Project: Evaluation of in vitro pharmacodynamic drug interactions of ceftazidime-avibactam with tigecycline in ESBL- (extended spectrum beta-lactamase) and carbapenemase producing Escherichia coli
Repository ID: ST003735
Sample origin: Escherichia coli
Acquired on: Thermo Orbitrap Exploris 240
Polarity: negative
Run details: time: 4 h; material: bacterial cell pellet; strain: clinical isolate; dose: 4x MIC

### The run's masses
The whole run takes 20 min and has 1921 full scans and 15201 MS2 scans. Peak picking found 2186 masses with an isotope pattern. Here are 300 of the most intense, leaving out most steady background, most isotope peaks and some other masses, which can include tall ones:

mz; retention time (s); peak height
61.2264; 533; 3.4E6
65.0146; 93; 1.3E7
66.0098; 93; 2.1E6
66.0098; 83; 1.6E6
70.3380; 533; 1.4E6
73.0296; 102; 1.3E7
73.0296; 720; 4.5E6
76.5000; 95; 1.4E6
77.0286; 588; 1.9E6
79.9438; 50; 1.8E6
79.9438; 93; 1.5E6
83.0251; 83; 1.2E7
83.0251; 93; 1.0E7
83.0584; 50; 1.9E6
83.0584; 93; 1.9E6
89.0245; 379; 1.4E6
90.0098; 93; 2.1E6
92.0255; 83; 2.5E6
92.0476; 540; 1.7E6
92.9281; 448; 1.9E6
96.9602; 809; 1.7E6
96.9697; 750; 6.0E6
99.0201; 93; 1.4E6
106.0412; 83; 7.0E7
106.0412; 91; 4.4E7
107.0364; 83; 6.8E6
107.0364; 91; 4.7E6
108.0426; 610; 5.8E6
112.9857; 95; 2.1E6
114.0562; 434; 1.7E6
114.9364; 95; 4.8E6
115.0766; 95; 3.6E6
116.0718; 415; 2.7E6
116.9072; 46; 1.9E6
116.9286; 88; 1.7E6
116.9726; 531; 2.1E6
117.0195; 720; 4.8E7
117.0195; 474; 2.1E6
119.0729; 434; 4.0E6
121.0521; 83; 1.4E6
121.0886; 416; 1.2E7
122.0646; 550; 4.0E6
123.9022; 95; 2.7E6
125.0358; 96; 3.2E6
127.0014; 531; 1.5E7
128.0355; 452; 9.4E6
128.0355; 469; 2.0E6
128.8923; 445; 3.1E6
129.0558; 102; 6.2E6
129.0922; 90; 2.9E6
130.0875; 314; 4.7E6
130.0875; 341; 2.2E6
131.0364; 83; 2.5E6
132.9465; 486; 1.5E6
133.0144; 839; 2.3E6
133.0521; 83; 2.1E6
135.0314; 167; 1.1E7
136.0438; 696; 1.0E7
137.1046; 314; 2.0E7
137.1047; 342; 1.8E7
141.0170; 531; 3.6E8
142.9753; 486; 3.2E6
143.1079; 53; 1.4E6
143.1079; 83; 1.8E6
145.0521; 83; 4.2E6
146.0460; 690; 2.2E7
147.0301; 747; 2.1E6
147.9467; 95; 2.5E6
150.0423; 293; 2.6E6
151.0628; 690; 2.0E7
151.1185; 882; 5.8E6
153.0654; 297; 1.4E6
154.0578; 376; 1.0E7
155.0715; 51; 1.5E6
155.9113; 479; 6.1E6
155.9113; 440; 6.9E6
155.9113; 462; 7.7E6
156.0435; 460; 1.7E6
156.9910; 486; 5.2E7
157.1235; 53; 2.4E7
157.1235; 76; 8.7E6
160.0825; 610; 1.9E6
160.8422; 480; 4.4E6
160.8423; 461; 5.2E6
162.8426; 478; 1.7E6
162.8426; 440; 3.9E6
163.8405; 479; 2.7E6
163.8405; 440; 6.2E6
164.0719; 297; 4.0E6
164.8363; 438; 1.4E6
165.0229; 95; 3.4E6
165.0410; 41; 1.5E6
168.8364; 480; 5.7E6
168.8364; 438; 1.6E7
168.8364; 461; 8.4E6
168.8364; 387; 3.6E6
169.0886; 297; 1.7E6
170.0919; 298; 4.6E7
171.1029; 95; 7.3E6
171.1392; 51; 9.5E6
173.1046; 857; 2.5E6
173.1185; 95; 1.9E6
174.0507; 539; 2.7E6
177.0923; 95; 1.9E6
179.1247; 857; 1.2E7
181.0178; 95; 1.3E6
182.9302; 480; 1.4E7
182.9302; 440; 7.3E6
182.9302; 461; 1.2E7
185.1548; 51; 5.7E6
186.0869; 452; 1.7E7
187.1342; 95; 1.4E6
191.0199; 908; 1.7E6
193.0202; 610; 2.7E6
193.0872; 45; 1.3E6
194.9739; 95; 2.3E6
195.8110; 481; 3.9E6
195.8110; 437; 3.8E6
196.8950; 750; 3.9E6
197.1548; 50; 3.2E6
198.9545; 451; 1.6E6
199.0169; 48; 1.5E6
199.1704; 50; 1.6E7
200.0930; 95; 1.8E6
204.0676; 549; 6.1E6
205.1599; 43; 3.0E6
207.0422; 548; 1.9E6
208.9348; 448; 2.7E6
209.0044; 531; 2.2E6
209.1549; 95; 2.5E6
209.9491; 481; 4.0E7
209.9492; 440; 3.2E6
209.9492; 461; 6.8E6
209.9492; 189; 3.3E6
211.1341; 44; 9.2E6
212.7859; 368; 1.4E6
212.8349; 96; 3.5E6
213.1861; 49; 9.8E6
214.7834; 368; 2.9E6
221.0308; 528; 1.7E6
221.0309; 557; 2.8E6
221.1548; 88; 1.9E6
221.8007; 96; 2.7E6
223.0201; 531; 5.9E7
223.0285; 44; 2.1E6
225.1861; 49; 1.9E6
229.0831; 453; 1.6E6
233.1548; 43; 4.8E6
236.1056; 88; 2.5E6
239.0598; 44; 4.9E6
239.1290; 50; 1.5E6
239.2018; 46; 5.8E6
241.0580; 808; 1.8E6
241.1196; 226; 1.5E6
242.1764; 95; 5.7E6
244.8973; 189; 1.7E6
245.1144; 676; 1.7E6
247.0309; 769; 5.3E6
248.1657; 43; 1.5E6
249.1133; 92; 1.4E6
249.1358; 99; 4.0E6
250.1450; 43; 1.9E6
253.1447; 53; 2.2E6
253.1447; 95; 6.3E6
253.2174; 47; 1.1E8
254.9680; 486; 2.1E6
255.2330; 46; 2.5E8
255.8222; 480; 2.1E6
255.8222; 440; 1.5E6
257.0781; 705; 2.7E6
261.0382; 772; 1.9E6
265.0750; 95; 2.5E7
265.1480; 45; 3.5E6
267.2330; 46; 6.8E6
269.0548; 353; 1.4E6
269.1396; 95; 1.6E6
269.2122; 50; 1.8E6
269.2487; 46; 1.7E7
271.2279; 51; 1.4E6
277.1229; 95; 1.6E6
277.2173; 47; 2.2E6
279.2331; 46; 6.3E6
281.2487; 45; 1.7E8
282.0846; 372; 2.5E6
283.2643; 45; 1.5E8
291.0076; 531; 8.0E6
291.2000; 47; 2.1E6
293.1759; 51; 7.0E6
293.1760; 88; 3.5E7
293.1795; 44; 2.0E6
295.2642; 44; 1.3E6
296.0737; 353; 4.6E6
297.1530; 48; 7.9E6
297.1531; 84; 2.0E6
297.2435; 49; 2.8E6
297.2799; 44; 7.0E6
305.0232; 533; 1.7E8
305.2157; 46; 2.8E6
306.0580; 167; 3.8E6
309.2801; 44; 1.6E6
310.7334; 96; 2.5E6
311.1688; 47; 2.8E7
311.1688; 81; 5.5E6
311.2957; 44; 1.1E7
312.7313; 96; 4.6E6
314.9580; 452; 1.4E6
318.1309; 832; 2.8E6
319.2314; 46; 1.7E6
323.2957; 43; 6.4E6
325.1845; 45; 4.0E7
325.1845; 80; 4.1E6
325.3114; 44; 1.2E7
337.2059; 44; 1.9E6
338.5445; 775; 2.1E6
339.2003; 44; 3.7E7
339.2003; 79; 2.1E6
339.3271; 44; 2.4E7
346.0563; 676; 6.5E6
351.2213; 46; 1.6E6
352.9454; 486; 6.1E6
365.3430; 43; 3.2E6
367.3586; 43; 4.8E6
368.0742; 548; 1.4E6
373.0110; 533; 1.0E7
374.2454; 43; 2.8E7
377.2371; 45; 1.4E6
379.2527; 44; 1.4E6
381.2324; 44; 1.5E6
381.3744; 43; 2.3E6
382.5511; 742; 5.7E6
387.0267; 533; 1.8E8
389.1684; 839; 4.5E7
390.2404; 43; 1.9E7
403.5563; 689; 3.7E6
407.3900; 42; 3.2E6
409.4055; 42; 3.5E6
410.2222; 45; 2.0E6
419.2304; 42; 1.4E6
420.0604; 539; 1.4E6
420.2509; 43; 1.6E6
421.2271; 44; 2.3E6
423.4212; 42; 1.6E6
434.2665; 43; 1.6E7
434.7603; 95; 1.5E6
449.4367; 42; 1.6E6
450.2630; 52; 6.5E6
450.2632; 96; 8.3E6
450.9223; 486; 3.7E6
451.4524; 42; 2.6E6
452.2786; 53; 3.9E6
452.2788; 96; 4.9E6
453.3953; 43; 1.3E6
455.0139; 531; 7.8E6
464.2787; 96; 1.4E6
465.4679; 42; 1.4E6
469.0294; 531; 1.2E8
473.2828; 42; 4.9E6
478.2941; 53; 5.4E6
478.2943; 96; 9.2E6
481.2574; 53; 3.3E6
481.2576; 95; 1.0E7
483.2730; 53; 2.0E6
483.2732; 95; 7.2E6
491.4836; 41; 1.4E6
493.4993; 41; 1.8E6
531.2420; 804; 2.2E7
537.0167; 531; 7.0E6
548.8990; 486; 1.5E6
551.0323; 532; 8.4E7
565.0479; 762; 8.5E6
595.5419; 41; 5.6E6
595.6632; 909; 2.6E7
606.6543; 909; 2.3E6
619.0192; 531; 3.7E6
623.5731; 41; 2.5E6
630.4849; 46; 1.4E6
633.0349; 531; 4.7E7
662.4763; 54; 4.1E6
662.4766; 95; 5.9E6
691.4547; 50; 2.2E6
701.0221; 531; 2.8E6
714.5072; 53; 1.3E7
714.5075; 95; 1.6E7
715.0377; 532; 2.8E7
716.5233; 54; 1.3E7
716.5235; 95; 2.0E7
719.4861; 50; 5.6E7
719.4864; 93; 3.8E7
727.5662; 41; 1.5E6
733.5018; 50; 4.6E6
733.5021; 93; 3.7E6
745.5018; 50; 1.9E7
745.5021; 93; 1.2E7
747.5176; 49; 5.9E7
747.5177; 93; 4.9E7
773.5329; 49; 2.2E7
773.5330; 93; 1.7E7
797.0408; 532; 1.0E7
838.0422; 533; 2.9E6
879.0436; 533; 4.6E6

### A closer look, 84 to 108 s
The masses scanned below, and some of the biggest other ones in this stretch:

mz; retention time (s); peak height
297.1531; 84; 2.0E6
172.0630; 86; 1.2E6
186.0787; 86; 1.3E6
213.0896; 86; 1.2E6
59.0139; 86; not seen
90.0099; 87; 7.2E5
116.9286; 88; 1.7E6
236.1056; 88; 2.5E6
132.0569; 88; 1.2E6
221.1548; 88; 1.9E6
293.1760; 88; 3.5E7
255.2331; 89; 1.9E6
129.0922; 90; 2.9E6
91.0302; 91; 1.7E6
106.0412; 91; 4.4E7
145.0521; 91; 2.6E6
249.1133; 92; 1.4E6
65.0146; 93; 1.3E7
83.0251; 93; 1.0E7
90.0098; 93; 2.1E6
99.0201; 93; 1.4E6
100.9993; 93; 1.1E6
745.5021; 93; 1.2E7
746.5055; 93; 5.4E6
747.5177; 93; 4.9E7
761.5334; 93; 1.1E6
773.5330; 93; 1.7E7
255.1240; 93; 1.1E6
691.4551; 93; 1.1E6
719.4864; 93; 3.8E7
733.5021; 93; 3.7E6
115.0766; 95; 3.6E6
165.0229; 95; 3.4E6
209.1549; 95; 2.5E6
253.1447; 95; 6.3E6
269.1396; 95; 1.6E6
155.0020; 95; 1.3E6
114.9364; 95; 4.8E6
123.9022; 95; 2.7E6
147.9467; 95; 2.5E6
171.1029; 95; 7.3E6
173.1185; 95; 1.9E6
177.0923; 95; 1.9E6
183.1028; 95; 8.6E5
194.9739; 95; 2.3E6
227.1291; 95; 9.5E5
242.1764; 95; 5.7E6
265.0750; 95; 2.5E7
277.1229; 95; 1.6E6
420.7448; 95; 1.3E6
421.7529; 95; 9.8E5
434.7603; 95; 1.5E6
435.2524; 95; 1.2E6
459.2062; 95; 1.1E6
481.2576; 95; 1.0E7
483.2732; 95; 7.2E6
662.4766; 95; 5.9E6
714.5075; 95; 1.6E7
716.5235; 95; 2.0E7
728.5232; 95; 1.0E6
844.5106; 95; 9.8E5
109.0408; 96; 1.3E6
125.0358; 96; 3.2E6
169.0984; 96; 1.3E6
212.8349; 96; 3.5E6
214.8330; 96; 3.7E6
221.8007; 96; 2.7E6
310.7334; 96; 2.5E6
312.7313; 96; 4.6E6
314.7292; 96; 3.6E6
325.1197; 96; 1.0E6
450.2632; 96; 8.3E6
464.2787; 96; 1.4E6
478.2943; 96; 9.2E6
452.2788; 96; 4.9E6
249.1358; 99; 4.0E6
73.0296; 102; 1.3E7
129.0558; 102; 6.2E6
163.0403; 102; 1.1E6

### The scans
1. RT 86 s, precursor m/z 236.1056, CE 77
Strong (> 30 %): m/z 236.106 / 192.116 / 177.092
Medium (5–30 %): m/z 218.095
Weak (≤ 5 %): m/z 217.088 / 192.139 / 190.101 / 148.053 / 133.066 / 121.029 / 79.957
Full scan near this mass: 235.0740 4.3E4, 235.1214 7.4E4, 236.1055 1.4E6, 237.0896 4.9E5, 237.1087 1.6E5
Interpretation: Losses from the precursor: H2O to 218.095, CO2 to 192.116. Tentative formulas, best first: C9H19NO4P-, score 0.14.

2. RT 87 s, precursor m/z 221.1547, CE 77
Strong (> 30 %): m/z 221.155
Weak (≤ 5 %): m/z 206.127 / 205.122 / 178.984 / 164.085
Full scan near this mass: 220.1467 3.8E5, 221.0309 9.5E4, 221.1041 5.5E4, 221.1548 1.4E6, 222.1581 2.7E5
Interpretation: Composition C14H21O2-; not identified further. May be an in-source fragment.

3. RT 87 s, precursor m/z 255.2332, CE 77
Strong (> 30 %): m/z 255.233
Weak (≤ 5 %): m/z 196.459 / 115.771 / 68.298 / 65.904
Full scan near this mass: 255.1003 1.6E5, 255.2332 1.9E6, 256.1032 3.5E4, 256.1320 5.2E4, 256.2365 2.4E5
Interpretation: Composition C16H31O2-; not identified further. A better scan would help confirm this.

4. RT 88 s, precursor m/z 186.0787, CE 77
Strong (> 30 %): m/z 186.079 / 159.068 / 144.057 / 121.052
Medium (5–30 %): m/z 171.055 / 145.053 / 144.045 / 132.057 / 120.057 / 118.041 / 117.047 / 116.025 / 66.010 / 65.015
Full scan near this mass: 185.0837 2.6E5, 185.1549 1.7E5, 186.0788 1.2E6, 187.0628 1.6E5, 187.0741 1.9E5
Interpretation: Composition C9H8N5-; not identified further. A better scan would help confirm this.
Peak formulas, by exact mass:
m/z 186.079 C9H8N5- precursor
m/z 159.068 C8H7N4- (HCN lost)
m/z 144.057 C8H6N3- (CH2N2 lost)
m/z 144.045 C7H4N4-•
m/z 132.057 C7H6N3- (C2H2N2 lost)
m/z 121.052 C5H5N4- (C4H3N lost)
m/z 120.057 C6H6N3- (C3H2N2 lost)
m/z 118.041 C6H4N3- (C3H4N2 lost)
m/z 117.047 C7H5N2- (C2H3N3 lost)
m/z 65.015 C3HN2-

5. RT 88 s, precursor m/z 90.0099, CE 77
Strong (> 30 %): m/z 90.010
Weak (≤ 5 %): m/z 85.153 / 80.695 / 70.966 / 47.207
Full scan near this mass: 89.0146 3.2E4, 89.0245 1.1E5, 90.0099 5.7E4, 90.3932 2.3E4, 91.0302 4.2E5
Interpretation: Best ion formula, uncertain: C4N3-. A better scan would help confirm this.

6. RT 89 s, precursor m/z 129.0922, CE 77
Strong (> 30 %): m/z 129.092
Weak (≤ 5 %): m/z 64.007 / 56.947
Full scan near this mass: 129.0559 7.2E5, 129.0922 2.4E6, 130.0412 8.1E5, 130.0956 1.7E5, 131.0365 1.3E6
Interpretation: Composition C7H13O2-; not identified further. A better scan would help confirm this.

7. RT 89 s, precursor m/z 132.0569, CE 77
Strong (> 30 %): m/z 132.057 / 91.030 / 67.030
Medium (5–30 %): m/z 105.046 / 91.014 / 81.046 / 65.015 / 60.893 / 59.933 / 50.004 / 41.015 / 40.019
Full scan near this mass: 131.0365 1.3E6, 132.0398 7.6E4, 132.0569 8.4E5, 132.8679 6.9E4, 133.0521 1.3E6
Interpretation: Composition C7H6N3-; not identified further.
Peak formulas, by exact mass:
m/z 132.057 C7H6N3- precursor
m/z 105.046 C6H5N2- (HCN lost)
m/z 91.030 C5H3N2- (C2H3N lost)
m/z 67.030 C3H3N2- (C4H3N lost)
m/z 65.015 C3HN2- (C4H5N lost)
m/z 50.004 C3N- (C4H6N2 lost)
m/z 40.019 C2H2N- (C5H4N2 lost)

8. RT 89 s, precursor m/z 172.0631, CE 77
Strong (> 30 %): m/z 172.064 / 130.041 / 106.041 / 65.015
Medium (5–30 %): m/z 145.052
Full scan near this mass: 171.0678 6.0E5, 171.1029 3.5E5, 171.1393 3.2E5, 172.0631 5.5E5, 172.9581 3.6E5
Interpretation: Composition C8H6N5-; not identified further.
Peak formulas, by exact mass:
m/z 172.064 C8H6N5- precursor
m/z 145.052 C7H5N4- (HCN lost)
m/z 130.041 C7H4N3- (CH2N2 lost)
m/z 106.041 C5H4N3- (C3H2N2 lost)
m/z 65.015 C3HN2-

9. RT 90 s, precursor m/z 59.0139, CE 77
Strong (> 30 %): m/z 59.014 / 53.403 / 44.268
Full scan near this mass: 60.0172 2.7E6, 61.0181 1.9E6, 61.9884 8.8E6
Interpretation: Composition C2H3O2-; not identified further. A better scan would help confirm this.

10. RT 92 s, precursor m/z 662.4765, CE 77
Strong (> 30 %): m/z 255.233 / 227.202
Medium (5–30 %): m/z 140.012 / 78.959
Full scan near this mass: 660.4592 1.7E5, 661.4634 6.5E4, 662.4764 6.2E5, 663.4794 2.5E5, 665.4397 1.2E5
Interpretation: PE 14:0_16:0, C35H70NO8P, [M-H]-; phosphatidylethanolamine by its class-specific fragments.
Peak formulas, by exact mass:
m/z 255.233 C16H31O2-
m/z 227.202 C14H27O2-
m/z 140.012 C2H7NO4P-
m/z 78.959 O3P-

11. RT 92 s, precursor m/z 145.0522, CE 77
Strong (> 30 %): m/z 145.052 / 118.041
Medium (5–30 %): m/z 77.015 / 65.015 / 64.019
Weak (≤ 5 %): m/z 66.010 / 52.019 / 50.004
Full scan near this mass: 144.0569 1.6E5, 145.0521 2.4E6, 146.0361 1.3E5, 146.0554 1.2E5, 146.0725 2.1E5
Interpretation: Composition C7H5N4-; not identified further.
Peak formulas, by exact mass:
m/z 145.052 C7H5N4- precursor
m/z 118.041 C6H4N3- (HCN lost)
m/z 77.015 C4HN2- (C3H4N2 lost)
m/z 65.015 C3HN2- (C4H4N2 lost)
m/z 64.019 C4H2N- (C3H3N3 lost)
m/z 50.004 C3N- (C4H5N3 lost)

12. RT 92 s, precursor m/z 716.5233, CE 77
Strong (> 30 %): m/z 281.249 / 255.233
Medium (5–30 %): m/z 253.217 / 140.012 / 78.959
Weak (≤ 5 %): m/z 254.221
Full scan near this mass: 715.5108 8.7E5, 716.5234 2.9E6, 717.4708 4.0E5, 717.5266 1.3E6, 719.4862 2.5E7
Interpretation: Level 3: PE 16:0_18:1 | C39H76NO8P | [M-H]-.
Peak formulas, by exact mass:
m/z 281.249 C18H33O2-
m/z 255.233 C16H31O2-
m/z 253.217 C16H29O2-
m/z 140.012 C2H7NO4P-
m/z 78.959 O3P-

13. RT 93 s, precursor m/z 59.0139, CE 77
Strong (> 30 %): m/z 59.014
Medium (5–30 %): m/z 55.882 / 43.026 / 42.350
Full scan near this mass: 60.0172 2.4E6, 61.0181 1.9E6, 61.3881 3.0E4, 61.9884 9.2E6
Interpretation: Composition C2H3O2-; not identified further. A better scan would help confirm this.

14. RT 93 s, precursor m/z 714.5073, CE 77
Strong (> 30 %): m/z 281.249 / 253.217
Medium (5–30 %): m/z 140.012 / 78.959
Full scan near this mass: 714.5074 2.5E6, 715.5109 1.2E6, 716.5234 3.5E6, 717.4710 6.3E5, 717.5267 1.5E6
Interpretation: [M-H]- of PE 16:1_18:1, C39H74NO8P (rule-based lipid annotation).
Peak formulas, by exact mass:
m/z 281.249 C18H33O2-
m/z 253.217 C16H29O2-
m/z 140.012 C2H7NO4P-
m/z 78.959 O3P-

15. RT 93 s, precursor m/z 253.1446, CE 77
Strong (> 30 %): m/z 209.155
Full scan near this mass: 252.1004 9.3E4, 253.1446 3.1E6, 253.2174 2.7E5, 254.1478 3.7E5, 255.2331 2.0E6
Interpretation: Likely formula C14H22O4 ([M-H]-, ion C14H21O4-).
Peak formulas, by exact mass:
m/z 209.155 C13H21O2- (CO2 lost)
Candidates for C14H22O4 [M-H]-, with the chance of each:
C=C1C(=O)OC(CCCCCCCC)C1C(=O)O, p=0.25
not listed, p=0.75

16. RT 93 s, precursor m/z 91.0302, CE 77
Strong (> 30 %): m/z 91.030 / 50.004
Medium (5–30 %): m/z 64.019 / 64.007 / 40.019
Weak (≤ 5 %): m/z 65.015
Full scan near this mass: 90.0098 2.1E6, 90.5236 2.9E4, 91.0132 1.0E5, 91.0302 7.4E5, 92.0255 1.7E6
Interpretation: Composition C5H3N2-; not identified further.
Peak formulas, by exact mass:
m/z 91.030 C5H3N2- precursor
m/z 65.015 C3HN2- (C2H2 lost)
m/z 64.019 C4H2N- (HCN lost)
m/z 64.007 C3N2-•
m/z 50.004 C3N- (C2H3N lost)

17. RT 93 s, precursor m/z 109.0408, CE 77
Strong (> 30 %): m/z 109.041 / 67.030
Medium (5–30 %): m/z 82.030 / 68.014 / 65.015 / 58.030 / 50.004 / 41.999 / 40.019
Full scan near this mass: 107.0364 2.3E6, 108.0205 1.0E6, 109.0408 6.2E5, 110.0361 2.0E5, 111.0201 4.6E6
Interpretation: Likely formula C5H6N2O ([M-H]-, ion C5H5N2O-).
Peak formulas, by exact mass:
m/z 109.041 C5H5N2O- precursor
m/z 82.030 C4H4NO- (HCN lost)
m/z 68.014 C3H2NO- (C2H3N lost)
m/z 67.030 C3H3N2- (C2H2O lost)
m/z 65.015 C3HN2- (C2H4O lost)
m/z 50.004 C3N- (C2H5NO lost)
m/z 41.999 CNO- (C4H5N lost)
m/z 40.019 C2H2N- (C3H3NO lost)
Candidates for C5H6N2O [M-H]-, with the chance of each:
N-[(Z)-2-cyanoethenyl]acetamide, CC(=O)NC=CC#N, p=0.31
N-(1-cyanoethenyl)acetamide, C=C(C#N)NC(C)=O, p=0.08
not listed, p=0.61

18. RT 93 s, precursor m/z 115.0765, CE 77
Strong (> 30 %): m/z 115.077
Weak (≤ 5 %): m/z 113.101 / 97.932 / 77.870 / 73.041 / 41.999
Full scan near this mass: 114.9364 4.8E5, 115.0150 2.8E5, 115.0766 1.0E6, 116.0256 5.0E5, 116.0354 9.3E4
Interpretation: Likely formula C6H12O2 ([M-H]-, ion C6H11O2-).

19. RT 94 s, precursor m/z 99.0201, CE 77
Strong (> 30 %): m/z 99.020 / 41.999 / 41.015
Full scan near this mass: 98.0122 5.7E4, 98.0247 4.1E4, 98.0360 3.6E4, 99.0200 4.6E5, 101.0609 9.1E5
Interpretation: Likely formula C3H4N2O2 ([M-H]-, ion C3H3N2O2-).
Peak formulas, by exact mass:
m/z 99.020 C3H3N2O2- precursor
m/z 41.999 CNO- (C2H3NO lost)
Candidates for C3H4N2O2 [M-H]-, with the chance of each:
Hydantoin, O=C1CNC(=O)N1, p=0.15
2-amino-1,3-oxazol-4-one, NC1=NC(=O)CO1, p=0.09
N#CNC(=O)CO (in silico), p=0.07
not listed, p=0.69

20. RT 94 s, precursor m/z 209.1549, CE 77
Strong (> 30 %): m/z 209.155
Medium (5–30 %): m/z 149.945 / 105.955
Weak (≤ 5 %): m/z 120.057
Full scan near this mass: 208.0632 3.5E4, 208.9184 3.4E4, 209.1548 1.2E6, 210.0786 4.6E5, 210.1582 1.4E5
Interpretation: Appears at about the same time as scan 15, whose fragments include this mass, so it may be a piece broken off in the ion source. Without that clue: Composition C13H21O2-; not identified further. A better scan would help confirm this.

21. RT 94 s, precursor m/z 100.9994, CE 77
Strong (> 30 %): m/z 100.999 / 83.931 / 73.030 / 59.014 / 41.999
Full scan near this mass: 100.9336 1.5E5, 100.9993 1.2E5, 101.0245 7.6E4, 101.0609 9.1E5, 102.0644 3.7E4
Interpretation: Composition C2HN2O3-; not identified further. A better scan would help confirm this. The spectrum may be mixed.

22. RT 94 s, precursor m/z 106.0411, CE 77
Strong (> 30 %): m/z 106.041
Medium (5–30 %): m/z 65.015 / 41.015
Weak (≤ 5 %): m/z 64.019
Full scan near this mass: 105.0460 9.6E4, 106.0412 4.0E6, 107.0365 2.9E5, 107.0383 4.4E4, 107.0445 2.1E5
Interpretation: Composition C5H4N3-; not identified further.
Peak formulas, by exact mass:
m/z 106.041 C5H4N3- precursor
m/z 65.015 C3HN2- (C2H3N lost)
m/z 64.019 C4H2N- (CH2N2 lost)

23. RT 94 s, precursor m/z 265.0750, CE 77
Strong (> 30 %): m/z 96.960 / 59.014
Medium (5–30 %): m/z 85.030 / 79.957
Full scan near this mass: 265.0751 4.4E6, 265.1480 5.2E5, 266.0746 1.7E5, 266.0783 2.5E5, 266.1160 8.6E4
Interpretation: Likely formula C10H18O6S ([M-H]-, ion C10H17O6S-). A better scan would help confirm this.
Peak formulas, by exact mass:
m/z 96.960 HO4S-
m/z 85.030 C4H5O2-
m/z 59.014 C2H3O2-

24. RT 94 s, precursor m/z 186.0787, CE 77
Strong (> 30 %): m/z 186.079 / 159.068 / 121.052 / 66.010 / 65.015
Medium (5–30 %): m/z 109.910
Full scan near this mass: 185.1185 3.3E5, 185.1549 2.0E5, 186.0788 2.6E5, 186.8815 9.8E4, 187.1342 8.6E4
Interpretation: Likely formula C9H9N5 ([M-H]-, ion C9H8N5-).
Peak formulas, by exact mass:
m/z 186.079 C9H8N5- precursor
m/z 159.068 C8H7N4- (HCN lost)
m/z 121.052 C5H5N4- (C4H3N lost)
m/z 65.015 C3HN2-
Candidates for C9H9N5 [M-H]-, with the chance of each:
C1=c2cc([nH]c3ncnc(n3)[nH]2)CC1, p=0.08
Cc1cc(N)n2nc(C)c(C#N)c2n1, p=0.05
CC1=Nc2c(C#N)ncn2N=C(C)C1, p=0.03
not listed, p=0.84

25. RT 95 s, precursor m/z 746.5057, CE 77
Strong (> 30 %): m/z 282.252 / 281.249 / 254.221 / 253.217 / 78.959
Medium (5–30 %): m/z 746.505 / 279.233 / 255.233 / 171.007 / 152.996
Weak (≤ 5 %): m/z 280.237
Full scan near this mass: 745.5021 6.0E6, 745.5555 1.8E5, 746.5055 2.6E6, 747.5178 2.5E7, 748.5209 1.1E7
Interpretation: Best ion formula, uncertain: C40H74O10P-.

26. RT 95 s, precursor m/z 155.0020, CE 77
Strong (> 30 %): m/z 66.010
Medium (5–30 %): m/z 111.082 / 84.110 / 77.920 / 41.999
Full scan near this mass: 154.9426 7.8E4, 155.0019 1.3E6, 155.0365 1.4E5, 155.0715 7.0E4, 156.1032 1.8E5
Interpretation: Best ion formula, uncertain: C3H7O5S-. A better scan would help confirm this. Much of the strong signal is not assigned to this ion.

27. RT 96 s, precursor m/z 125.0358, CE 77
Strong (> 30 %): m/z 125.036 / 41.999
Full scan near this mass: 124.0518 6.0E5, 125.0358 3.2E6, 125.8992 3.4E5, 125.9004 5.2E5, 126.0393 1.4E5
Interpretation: Composition C5H5N2O2-; not identified further. A better scan would help confirm this.
Peak formulas, by exact mass:
m/z 125.036 C5H5N2O2- precursor
m/z 41.999 CNO- (C4H5NO lost)
Candidates for C5H6N2O2 [M-H]-, with the chance of each:
Thymine, Cc1cnc(O)nc1O, p=0.14
not listed, p=0.86

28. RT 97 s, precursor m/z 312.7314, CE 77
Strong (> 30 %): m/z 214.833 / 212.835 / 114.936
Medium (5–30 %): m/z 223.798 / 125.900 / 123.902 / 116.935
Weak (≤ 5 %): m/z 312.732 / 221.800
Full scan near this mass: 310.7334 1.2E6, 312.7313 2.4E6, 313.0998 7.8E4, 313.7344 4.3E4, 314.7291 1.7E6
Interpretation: Reads as inorganic or metal-containing ion.

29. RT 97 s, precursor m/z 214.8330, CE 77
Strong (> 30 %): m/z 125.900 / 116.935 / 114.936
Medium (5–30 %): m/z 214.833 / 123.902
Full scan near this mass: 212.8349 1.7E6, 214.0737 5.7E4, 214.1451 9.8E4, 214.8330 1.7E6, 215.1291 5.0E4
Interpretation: Reads as inorganic or metal-containing ion.

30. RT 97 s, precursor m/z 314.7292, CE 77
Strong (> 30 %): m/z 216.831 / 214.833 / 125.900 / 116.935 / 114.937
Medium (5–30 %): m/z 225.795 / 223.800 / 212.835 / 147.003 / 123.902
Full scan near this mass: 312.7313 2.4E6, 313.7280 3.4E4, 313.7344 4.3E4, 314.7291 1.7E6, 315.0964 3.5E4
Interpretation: Reads as inorganic or metal-containing ion.

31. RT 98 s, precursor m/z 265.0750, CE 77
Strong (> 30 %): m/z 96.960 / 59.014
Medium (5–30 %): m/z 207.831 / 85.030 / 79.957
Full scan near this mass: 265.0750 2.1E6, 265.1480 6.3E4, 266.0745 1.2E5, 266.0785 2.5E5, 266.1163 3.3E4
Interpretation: Likely formula C10H18O6S ([M-H]-, ion C10H17O6S-). A better scan would help confirm this.
Peak formulas, by exact mass:
m/z 96.960 HO4S-
m/z 85.030 C4H5O2-
m/z 59.014 C2H3O2-

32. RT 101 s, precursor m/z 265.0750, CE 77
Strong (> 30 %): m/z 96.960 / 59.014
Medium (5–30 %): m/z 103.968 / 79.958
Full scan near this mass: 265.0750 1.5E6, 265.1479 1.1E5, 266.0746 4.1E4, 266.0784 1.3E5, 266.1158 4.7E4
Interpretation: Best ion formula, uncertain: C10H17O6S-. A better scan would help confirm this.
Peak formulas, by exact mass:
m/z 96.960 HO4S-
m/z 59.014 C2H3O2-

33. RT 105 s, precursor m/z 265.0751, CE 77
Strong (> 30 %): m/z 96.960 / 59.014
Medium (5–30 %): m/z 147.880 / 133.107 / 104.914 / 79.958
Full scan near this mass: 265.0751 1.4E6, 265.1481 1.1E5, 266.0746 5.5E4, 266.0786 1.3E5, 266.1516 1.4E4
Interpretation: Best ion formula, uncertain: C10H17O6S-. A better scan would help confirm this.
Peak formulas, by exact mass:
m/z 133.107 C7H17S-
m/z 96.960 HO4S-
m/z 59.014 C2H3O2-

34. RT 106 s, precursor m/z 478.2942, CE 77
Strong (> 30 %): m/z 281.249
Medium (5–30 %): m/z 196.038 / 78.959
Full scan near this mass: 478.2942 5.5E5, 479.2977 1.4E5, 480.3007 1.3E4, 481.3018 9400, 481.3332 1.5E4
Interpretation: A weak lead: LPE 18:1, C23H46NO7P, [M-H]-.
Peak formulas, by exact mass:
m/z 281.249 C18H33O2-
m/z 196.038 C5H11NO5P-
m/z 78.959 O3P-

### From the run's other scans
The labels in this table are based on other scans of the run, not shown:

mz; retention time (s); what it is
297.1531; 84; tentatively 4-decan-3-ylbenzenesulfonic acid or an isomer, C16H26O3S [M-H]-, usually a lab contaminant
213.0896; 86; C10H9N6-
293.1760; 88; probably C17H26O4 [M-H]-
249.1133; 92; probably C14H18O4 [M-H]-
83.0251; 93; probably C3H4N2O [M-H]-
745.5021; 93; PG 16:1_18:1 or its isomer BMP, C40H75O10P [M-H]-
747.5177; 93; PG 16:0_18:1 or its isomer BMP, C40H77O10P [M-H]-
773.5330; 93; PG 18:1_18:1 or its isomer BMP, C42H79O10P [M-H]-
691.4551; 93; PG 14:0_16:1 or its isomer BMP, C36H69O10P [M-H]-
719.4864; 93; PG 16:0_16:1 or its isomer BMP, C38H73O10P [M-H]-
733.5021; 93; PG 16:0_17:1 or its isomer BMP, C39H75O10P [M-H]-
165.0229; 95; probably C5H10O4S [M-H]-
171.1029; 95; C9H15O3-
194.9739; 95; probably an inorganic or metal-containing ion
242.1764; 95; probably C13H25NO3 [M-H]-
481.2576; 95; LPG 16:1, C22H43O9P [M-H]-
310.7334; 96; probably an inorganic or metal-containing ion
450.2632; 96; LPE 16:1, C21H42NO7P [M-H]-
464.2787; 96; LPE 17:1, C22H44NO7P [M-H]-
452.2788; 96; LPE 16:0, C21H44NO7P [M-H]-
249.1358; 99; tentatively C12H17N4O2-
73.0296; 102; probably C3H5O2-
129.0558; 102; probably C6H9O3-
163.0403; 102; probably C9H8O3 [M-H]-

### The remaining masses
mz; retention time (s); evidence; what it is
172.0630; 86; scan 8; C8H6N5-
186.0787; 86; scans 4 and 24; probably C9H9N5 [M-H]-
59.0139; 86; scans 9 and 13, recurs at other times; probably C2H3O2- (not in the survey scan, so doubtful) (perhaps background, or a peak's tail)
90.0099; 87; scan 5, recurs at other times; tentatively C4N3- (perhaps background, or a peak's tail)
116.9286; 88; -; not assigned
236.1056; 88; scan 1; not assigned
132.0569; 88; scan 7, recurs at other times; C7H6N3- (perhaps background, or a peak's tail)
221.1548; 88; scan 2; probably C14H21O2-
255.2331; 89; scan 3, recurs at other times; probably C16H31O2- (perhaps background, or a peak's tail)
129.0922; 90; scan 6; probably C7H13O2-
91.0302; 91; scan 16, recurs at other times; C5H3N2- (perhaps background, or a peak's tail)
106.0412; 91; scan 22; C5H4N3-
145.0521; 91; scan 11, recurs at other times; C7H5N4- (perhaps background, or a peak's tail)
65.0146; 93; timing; probably an in-source fragment of the molecule that gives 106.0412 (C5H4N3-)
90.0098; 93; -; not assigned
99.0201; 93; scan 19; probably C3H4N2O2 [M-H]-
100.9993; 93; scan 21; probably C2HN2O3- (the spectrum may be mixed)
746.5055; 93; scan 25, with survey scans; probably an isotope peak of 745.5021
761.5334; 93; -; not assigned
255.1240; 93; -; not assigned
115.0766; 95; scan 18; probably C6H12O2 [M-H]-
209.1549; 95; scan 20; probably C13H21O2-
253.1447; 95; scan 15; probably C14H22O4 [M-H]-
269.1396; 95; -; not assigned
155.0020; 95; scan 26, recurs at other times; tentatively C3H7O5S- (the spectrum may be mixed) (perhaps background, or a peak's tail)
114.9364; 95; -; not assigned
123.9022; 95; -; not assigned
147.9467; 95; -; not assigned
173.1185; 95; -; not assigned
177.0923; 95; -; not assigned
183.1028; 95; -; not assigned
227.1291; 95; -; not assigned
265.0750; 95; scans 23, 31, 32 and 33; probably C10H18O6S [M-H]-
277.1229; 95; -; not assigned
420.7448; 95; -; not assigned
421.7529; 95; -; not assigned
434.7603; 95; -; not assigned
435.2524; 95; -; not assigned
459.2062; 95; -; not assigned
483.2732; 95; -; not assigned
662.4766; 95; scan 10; PE 14:0_16:0, C35H70NO8P [M-H]-
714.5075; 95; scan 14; PE 16:1_18:1, C39H74NO8P [M-H]-
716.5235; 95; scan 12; PE 16:0_18:1, C39H76NO8P [M-H]-
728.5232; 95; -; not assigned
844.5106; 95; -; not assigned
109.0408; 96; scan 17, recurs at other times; probably C5H6N2O [M-H]- (perhaps background, or a peak's tail)
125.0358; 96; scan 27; probably C5H5N2O2-
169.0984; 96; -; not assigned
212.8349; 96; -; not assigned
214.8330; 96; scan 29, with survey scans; probably an isotope peak of 212.8349
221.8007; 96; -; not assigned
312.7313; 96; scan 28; probably an inorganic or metal-containing ion
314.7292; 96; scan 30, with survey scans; probably an isotope peak of 312.7313
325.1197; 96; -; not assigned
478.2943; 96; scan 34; tentatively LPE 18:1, C23H46NO7P [M-H]-